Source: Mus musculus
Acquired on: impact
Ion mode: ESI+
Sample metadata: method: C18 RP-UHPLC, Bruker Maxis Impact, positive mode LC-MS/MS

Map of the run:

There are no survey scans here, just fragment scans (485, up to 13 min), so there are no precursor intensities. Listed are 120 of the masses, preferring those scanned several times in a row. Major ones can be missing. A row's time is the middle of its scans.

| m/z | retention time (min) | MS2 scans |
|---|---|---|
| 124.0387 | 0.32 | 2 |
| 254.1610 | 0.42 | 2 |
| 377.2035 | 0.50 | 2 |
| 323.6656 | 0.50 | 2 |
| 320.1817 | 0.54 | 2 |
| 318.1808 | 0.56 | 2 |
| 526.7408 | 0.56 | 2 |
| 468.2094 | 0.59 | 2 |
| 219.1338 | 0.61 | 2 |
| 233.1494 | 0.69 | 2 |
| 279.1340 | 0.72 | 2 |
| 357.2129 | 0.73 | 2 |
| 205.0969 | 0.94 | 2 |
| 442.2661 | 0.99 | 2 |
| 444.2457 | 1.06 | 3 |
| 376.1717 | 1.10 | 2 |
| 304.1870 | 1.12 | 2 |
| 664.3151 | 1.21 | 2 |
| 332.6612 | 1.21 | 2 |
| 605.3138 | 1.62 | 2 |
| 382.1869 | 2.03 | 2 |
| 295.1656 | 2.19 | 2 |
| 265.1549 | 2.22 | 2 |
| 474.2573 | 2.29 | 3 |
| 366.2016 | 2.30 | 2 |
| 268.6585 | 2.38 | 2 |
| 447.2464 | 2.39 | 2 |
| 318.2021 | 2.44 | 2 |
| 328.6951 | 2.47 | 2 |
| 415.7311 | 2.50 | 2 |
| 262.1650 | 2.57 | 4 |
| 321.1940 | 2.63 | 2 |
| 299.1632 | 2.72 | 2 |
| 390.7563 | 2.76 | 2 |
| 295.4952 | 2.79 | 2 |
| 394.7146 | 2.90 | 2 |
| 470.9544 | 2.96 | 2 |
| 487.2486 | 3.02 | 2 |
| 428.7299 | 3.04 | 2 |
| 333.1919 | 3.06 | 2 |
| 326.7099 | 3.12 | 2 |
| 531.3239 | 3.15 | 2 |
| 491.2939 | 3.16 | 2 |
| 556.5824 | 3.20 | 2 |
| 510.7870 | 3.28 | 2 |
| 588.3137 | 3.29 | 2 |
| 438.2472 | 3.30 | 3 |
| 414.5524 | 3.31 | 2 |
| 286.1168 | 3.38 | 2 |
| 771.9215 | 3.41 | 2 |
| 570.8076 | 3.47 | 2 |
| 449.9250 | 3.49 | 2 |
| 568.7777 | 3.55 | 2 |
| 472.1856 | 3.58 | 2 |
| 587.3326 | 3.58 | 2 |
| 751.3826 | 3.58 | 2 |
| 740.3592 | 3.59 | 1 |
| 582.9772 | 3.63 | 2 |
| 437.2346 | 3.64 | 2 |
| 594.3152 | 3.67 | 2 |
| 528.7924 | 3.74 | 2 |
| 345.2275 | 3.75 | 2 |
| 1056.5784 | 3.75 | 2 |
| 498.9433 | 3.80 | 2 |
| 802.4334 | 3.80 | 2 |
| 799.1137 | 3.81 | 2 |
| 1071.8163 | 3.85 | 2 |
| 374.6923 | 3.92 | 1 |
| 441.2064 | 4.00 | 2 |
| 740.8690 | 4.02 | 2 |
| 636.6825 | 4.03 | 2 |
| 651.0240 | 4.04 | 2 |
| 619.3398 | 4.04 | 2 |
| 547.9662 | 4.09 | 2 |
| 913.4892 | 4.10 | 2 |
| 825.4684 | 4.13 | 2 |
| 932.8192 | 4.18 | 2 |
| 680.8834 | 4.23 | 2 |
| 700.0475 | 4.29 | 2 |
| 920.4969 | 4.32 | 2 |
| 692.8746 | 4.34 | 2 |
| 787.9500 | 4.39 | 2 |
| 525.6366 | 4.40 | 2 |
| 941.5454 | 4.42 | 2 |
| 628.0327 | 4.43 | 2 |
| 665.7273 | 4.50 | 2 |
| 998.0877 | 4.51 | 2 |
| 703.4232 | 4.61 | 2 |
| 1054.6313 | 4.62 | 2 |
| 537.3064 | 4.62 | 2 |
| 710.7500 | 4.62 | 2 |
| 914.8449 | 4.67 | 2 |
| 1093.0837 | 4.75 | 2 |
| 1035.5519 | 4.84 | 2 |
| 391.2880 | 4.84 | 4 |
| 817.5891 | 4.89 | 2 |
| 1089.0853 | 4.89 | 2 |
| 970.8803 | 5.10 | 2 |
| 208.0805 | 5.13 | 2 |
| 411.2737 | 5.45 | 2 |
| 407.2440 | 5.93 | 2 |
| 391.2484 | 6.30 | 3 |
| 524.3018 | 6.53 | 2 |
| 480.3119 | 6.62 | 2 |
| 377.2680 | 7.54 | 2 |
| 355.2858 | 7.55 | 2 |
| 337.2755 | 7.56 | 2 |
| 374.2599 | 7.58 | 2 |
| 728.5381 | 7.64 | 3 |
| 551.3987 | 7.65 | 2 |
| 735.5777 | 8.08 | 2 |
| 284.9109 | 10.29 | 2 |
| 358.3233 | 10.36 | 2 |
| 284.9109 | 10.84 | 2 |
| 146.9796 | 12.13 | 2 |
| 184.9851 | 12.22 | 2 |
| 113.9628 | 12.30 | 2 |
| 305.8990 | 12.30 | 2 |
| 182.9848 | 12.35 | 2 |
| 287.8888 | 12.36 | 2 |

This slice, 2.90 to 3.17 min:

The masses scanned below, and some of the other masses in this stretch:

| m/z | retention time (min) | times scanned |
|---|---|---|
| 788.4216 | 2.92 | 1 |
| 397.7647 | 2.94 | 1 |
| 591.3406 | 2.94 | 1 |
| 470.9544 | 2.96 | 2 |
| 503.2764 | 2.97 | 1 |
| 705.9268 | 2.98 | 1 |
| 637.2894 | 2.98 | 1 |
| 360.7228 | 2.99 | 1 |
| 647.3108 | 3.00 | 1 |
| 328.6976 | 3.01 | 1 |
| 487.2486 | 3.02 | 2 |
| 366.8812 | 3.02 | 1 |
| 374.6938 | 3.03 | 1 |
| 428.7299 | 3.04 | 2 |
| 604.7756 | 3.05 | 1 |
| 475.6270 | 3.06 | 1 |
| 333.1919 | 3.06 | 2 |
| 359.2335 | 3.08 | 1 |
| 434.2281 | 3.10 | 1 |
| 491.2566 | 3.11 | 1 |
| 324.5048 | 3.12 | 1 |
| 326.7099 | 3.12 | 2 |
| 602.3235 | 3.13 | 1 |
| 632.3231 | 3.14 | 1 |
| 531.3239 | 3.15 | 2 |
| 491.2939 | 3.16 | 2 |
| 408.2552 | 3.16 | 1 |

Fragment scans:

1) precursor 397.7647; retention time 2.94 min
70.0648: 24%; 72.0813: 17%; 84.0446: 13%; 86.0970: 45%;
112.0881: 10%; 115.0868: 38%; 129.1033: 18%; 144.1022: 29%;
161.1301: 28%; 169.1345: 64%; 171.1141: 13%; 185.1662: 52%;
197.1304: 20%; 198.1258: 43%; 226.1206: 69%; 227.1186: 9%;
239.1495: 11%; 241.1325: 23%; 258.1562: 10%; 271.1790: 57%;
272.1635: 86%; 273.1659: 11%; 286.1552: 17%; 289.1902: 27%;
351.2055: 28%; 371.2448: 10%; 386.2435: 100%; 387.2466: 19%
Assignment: Fragments with one fitting formula: 115.0868 C5H11N2O+, 86.0970 C5H12N+, 72.0813 C4H10N+, 70.0648 C4H8N+. Possible markers: 86.0970 (leucine or isoleucine immonium), 70.0648 (proline immonium).

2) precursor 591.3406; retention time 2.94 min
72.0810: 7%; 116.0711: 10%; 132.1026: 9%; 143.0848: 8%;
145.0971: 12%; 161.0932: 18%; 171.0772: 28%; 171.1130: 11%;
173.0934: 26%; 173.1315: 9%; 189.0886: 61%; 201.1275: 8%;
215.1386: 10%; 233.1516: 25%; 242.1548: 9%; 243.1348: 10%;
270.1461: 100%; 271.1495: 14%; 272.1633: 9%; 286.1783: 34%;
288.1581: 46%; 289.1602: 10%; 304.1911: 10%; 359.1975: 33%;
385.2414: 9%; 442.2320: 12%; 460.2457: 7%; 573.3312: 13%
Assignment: C25H47N6O10+; most likely C25H46N6O10 as [M+H]+. No structure assigned. (p = 0.98). Likely class: Carboxylic acids and derivatives.
Peaks: 72.0810 C4H10N+; 116.0711 C5H10NO2+; 132.1026 C6H14NO2+; 143.0848 C11H11+; 145.0971 C6H13N2O2+; 161.0932 C6H13N2O3+; 171.0772 C7H11N2O3+; 171.1130 C8H15N2O2+; 173.0934 C7H13N2O3+; 173.1315 C13H17+; 201.1275 C14H17O+; 215.1386 C10H19N2O3+; 242.1548 C16H20NO+; 304.1911 C18H26NO3+; 460.2457 C24H34N3O6+

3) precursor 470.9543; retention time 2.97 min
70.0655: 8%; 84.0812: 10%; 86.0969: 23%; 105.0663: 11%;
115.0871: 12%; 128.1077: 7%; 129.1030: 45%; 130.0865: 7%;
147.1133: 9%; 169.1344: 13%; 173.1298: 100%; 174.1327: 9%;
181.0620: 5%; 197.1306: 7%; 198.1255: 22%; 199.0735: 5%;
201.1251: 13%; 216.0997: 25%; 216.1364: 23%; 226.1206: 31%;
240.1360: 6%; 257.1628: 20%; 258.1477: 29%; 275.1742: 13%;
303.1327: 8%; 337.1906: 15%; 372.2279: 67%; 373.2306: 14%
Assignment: Fragments with one fitting formula: 115.0871 C5H11N2O+, 86.0969 C5H12N+, 84.0812 C5H10N+, 70.0655 C4H8N+. Possible markers: 86.0969 (leucine or isoleucine immonium).

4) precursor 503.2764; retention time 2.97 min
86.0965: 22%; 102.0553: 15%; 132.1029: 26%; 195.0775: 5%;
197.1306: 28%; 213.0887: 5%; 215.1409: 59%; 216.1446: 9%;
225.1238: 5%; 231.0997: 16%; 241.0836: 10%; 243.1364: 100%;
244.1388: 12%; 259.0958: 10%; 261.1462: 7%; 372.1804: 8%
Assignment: C22H39N4O9+; most likely C22H38N4O9 as [M+H]+. No structure assigned. (p = 0.96). Likely class: Polypeptides.
Chance of each structure for C22H38N4O9 [M+H]+: CC(C)CC(N)C(=O)NC(CCC(=O)O)C(=O)NC(CCC(=O)O)C(=O)NC(CC(C)C)C(=O)O (0.27); other (0.73)
Peaks: 86.0965 C5H12N+; 102.0553 C4H8NO2+; 132.1029 C6H14NO2+; 195.0775 C9H11N2O3+; 225.1238 C11H17N2O3+

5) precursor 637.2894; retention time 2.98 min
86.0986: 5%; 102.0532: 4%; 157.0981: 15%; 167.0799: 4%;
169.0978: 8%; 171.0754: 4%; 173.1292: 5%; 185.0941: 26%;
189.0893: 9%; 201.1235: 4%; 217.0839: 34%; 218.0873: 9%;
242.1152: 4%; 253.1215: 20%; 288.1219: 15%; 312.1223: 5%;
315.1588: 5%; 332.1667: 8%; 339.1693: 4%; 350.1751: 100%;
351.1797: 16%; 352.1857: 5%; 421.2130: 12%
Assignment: C28H41N6O11+; most likely C28H40N6O11 as [M+H]+. No structure assigned. (p = 0.95).
Chance of each structure for C28H40N6O11 [M+H]+: CC(NC(=O)C(CC(=O)O)NC(=O)C(N)C(C)O)C(=O)N1CCCC1C(=O)NC(CO)C(=O)NC(Cc1ccccc1)C(=O)O (in silico) (0.10); other (0.90)
Peaks: 157.0981 C7H13N2O2+; 169.0978 C8H13N2O2+; 171.0754 C7H11N2O3+; 173.1292 C8H17N2O2+; 201.1235 C9H17N2O3+; 350.1751 C22H24NO3+

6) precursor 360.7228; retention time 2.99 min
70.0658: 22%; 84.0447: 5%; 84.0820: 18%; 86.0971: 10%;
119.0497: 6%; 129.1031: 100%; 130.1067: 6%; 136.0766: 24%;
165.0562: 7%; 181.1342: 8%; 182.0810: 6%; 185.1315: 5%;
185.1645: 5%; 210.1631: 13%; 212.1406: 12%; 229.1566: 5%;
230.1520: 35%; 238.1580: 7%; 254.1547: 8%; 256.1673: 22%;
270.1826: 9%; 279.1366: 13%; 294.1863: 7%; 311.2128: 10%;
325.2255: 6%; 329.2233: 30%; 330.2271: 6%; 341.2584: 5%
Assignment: Fragments with one fitting formula: 86.0971 C5H12N+, 84.0820 C5H10N+, 70.0658 C4H8N+. Possible markers: 84.0820 (lysine or pipecolate immonium), 70.0658 (proline immonium).

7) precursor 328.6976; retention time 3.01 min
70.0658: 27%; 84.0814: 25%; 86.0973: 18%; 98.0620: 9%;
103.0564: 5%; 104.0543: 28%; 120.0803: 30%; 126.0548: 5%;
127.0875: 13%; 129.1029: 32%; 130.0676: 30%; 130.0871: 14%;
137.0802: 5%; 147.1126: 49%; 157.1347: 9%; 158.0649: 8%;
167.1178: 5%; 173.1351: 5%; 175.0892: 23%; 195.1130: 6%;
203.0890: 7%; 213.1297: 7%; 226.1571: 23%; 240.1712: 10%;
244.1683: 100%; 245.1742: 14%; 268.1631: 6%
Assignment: Fragments with one fitting formula: 86.0973 C5H12N+, 84.0814 C5H10N+, 70.0658 C4H8N+. Possible markers: 86.0973 (leucine or isoleucine immonium), 84.0814 (lysine or pipecolate immonium), 70.0658 (proline immonium).

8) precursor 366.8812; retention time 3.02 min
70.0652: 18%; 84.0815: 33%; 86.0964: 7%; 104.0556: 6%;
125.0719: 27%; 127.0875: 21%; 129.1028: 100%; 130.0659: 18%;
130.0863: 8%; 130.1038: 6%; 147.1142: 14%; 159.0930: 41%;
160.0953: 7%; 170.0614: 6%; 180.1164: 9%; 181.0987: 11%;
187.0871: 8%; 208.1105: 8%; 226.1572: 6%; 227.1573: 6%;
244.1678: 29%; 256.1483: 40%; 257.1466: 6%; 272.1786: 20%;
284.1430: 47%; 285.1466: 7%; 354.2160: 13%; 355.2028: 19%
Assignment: Fragments with one fitting formula: 86.0964 C5H12N+, 84.0815 C5H10N+, 70.0652 C4H8N+. Possible markers: 84.0815 (lysine or pipecolate immonium), 70.0652 (proline immonium).

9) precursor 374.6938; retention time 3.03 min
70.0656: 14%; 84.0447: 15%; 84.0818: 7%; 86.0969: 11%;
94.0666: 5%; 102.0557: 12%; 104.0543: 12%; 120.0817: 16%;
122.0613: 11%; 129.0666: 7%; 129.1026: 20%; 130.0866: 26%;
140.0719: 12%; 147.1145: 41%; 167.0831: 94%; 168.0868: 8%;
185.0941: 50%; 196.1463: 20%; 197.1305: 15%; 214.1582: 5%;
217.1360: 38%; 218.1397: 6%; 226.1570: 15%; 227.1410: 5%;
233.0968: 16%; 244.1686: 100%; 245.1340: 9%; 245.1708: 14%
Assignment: Fragments with one fitting formula: 102.0557 C4H8NO2+, 94.0666 C6H8N+, 86.0969 C5H12N+, 84.0818 C5H10N+, 70.0656 C4H8N+.

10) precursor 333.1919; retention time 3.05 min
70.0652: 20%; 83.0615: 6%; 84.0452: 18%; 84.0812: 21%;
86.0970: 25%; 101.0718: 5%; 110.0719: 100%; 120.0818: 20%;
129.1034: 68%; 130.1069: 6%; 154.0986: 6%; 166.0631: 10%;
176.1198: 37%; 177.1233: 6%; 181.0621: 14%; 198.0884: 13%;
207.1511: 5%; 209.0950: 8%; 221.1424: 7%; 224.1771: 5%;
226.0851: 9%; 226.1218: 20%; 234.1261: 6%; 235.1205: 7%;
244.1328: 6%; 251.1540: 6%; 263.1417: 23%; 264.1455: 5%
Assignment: Fragments with one fitting formula: 101.0718 C4H9N2O+, 86.0970 C5H12N+, 84.0812 C5H10N+, 84.0452 C4H6NO+, 83.0615 C4H7N2+, 70.0652 C4H8N+. Possible markers: 86.0970 (leucine or isoleucine immonium), 84.0812 (lysine or pipecolate immonium), 84.0452 (glutamate or glutamine fragment).

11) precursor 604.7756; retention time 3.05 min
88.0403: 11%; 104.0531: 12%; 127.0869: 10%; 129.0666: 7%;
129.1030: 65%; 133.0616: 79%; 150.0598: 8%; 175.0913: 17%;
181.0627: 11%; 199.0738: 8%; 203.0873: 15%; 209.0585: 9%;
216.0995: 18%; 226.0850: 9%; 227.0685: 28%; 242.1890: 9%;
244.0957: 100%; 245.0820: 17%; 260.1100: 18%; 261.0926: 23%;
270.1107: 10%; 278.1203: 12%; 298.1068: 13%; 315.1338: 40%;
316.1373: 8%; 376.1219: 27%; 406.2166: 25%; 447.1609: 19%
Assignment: Fragments with one fitting formula: 88.0403 C3H6NO2+.

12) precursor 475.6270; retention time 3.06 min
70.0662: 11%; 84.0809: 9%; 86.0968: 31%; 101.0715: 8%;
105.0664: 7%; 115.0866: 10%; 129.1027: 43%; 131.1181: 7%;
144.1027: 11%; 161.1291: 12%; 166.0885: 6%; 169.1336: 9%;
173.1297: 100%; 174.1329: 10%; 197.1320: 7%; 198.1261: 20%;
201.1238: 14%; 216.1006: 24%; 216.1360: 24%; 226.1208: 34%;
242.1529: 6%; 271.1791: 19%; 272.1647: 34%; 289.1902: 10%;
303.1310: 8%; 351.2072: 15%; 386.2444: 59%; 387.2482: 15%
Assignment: Fragments with one fitting formula: 115.0866 C5H11N2O+, 101.0715 C4H9N2O+, 86.0968 C5H12N+, 84.0809 C5H10N+, 70.0662 C4H8N+. Possible markers: 86.0968 (leucine or isoleucine immonium).

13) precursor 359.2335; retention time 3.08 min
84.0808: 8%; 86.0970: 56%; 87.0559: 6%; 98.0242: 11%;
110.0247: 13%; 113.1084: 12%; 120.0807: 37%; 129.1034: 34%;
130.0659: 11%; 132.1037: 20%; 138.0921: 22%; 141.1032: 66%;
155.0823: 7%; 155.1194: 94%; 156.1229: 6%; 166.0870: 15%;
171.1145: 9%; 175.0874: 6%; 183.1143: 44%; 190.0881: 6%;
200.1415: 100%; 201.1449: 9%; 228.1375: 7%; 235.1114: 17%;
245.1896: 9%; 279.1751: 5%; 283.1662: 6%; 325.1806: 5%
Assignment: C16H31N4O5+; most likely C16H30N4O5 as [M+H]+. No structure assigned. (p = 0.97). Likely class: Polypeptides.
Peaks: 84.0808 C5H10N+; 86.0970 C5H12N+; 87.0559 C3H7N2O+; 98.0242 C4H4NO2+; 110.0247 C5H4NO2+; 113.1084 C6H13N2+; 120.0807 C8H10N+; 129.1034 C6H13N2O+; 130.0659 C9H8N+; 132.1037 C6H14NO2+; 138.0921 C8H12NO+; 141.1032 C7H13N2O+; 155.0823 C7H11N2O2+; 155.1194 C8H15N2O+; 166.0870 C9H12NO2+; 171.1145 C8H15N2O2+; 175.0874 C10H11N2O+; 183.1143 C9H15N2O2+; 190.0881 C11H12NO2+; 228.1375 C15H18NO+; 283.1662 C14H23N2O4+ (C2H8N2O lost)

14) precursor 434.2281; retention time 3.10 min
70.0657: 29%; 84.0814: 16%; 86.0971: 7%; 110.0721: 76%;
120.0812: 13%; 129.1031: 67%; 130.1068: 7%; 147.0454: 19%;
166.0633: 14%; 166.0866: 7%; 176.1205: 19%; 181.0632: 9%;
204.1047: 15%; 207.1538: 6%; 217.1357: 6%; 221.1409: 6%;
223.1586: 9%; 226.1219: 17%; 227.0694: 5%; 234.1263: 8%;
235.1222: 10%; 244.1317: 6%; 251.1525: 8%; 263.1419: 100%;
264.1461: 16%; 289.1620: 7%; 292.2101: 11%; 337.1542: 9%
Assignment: Fragments with one fitting formula: 86.0971 C5H12N+, 84.0814 C5H10N+, 70.0657 C4H8N+. Possible markers: 84.0814 (lysine or pipecolate immonium), 70.0657 (proline immonium).

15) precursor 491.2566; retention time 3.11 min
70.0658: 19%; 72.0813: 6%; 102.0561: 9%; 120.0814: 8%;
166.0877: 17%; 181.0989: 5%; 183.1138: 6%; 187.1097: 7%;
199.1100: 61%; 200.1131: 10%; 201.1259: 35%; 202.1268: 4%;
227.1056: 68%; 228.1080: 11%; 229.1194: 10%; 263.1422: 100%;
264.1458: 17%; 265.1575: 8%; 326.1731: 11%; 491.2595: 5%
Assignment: C24H35N4O7+; most likely C24H34N4O7 as [M+H]+. No structure assigned. A better scan would help confirm this. (p = 0.93).
Peaks: 70.0658 C4H8N+; 72.0813 C4H10N+; 102.0561 C4H8NO2+; 120.0814 C8H10N+; 166.0877 C9H12NO2+; 181.0989 C9H13N2O2+; 183.1138 C9H15N2O2+; 227.1056 C15H15O2+; 229.1194 C10H17N2O4+; 263.1422 C19H19O+

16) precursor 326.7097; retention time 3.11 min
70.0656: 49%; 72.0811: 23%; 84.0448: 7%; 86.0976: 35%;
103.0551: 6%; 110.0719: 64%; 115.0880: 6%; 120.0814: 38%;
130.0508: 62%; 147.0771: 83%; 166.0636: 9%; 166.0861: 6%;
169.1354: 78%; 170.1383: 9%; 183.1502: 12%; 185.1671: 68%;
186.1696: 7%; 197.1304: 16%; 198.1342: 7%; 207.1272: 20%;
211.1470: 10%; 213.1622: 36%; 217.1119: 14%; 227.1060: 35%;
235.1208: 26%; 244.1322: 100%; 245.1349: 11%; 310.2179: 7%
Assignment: Fragments with one fitting formula: 115.0880 C5H11N2O+, 86.0976 C5H12N+, 72.0811 C4H10N+, 70.0656 C4H8N+. Possible markers: 86.0976 (leucine or isoleucine immonium), 70.0656 (proline immonium).

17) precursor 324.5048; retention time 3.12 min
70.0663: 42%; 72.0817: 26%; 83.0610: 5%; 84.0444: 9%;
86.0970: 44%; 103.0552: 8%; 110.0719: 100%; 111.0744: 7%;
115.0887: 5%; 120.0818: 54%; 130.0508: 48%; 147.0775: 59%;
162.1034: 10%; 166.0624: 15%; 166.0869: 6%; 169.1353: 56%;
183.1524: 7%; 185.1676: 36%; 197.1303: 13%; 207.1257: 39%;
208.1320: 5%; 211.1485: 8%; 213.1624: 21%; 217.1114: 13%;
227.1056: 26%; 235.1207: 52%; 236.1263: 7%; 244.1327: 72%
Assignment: Fragments with one fitting formula: 86.0970 C5H12N+, 83.0610 C4H7N2+, 72.0817 C4H10N+, 70.0663 C4H8N+. Possible markers: 86.0970 (leucine or isoleucine immonium), 70.0663 (proline immonium).

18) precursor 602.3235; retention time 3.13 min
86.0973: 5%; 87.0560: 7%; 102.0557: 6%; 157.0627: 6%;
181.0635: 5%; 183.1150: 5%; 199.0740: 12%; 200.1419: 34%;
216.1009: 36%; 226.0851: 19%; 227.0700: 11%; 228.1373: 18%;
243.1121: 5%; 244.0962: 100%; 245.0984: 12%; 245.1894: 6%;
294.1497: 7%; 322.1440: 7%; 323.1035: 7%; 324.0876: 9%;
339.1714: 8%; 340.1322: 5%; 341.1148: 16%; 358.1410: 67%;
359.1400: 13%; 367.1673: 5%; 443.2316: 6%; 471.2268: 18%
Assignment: Tentatively CC(C)CC(NC(=O)C(CC(C)C)NC(=O)C(CC(N)=O)NC(=O)C(CCC(=O)O)NC(=O)C(N)CC(N)=O)C(=O)O or a related isomer (C25H43N7O10, [M+H]+). (p = 0.52).
Chance of each structure for C25H43N7O10 [M+H]+: CC(C)CC(NC(=O)C(CC(C)C)NC(=O)C(CC(N)=O)NC(=O)C(CCC(=O)O)NC(=O)C(N)CC(N)=O)C(=O)O (0.18); CCC(C)C(NC(=O)C(CC(N)=O)NC(=O)C(CCC(=O)O)NC(=O)C(N)CC(N)=O)C(=O)NC(CC(C)C)C(=O)O (in silico) (0.03); other (0.79)
Peaks: 86.0973 C5H12N+; 87.0560 C3H7N2O+; 102.0557 C4H8NO2+; 183.1150 C14H15+; 200.1419 C14H18N+; 228.1373 C15H18NO+; 243.1121 C14H15N2O2+; 245.1894 C17H25O+; 340.1322 C11H22N3O9+; 359.1400 C10H23N4O10+; 367.1673 C14H27N2O9+

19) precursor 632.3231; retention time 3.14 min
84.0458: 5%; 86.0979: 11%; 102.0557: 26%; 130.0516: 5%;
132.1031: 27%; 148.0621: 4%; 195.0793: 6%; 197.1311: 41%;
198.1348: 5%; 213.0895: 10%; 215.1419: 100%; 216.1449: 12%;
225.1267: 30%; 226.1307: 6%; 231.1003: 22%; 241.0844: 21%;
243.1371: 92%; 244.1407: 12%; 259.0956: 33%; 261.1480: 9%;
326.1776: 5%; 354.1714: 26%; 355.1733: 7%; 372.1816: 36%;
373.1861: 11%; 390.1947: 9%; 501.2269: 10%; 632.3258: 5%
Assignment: C27H46N5O12+; most likely C27H45N5O12 as [M+H]+. No structure assigned. A better scan would help confirm this. (p = 0.82).
Peaks: 84.0458 C4H6NO+; 86.0979 C5H12N+; 102.0557 C4H8NO2+; 130.0516 C5H8NO3+; 132.1031 C6H14NO2+; 195.0793 C14H11O+; 197.1311 C15H17+; 215.1419 C15H19O+; 225.1267 C16H17O+; 231.1003 C14H15O3+; 243.1371 C16H19O2+; 261.1480 C16H21O3+

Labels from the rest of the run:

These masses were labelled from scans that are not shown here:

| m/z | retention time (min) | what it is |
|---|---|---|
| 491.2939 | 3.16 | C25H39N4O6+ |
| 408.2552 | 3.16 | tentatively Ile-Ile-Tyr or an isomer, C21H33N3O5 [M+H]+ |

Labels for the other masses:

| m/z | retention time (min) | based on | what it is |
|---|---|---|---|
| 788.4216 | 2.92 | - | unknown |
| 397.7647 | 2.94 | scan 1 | unknown |
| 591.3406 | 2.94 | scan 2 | probably C25H46N6O10 [M+H]+ |
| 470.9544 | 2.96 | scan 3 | unknown |
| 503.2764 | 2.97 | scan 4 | probably C22H38N4O9 [M+H]+ |
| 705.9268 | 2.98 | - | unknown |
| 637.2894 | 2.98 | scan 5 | probably C28H40N6O11 [M+H]+ |
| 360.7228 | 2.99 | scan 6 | unknown |
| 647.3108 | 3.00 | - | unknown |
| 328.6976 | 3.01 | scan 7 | unknown |
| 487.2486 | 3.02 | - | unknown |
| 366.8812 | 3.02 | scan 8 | unknown |
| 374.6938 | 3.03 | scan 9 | unknown |
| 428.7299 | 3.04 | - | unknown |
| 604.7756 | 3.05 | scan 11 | unknown |
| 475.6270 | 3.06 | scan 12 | unknown |
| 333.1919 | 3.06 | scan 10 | unknown |
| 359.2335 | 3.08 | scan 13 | probably C16H30N4O5 [M+H]+ |
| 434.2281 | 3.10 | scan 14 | unknown |
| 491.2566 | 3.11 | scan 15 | probably C24H34N4O7 [M+H]+ |
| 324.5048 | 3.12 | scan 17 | unknown |
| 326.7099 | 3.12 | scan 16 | unknown |
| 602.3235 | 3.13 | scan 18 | tentatively CC(C)CC(NC(=O)C(CC(C)C)NC(=O)C(CC(N)=O)NC(=O)C(CCC(=O)O)NC(=O)C(N)CC(N)=O)C(=O)O or an isomer, C25H43N7O10 [M+H]+ |
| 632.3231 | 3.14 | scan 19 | probably C27H45N5O12 [M+H]+ |
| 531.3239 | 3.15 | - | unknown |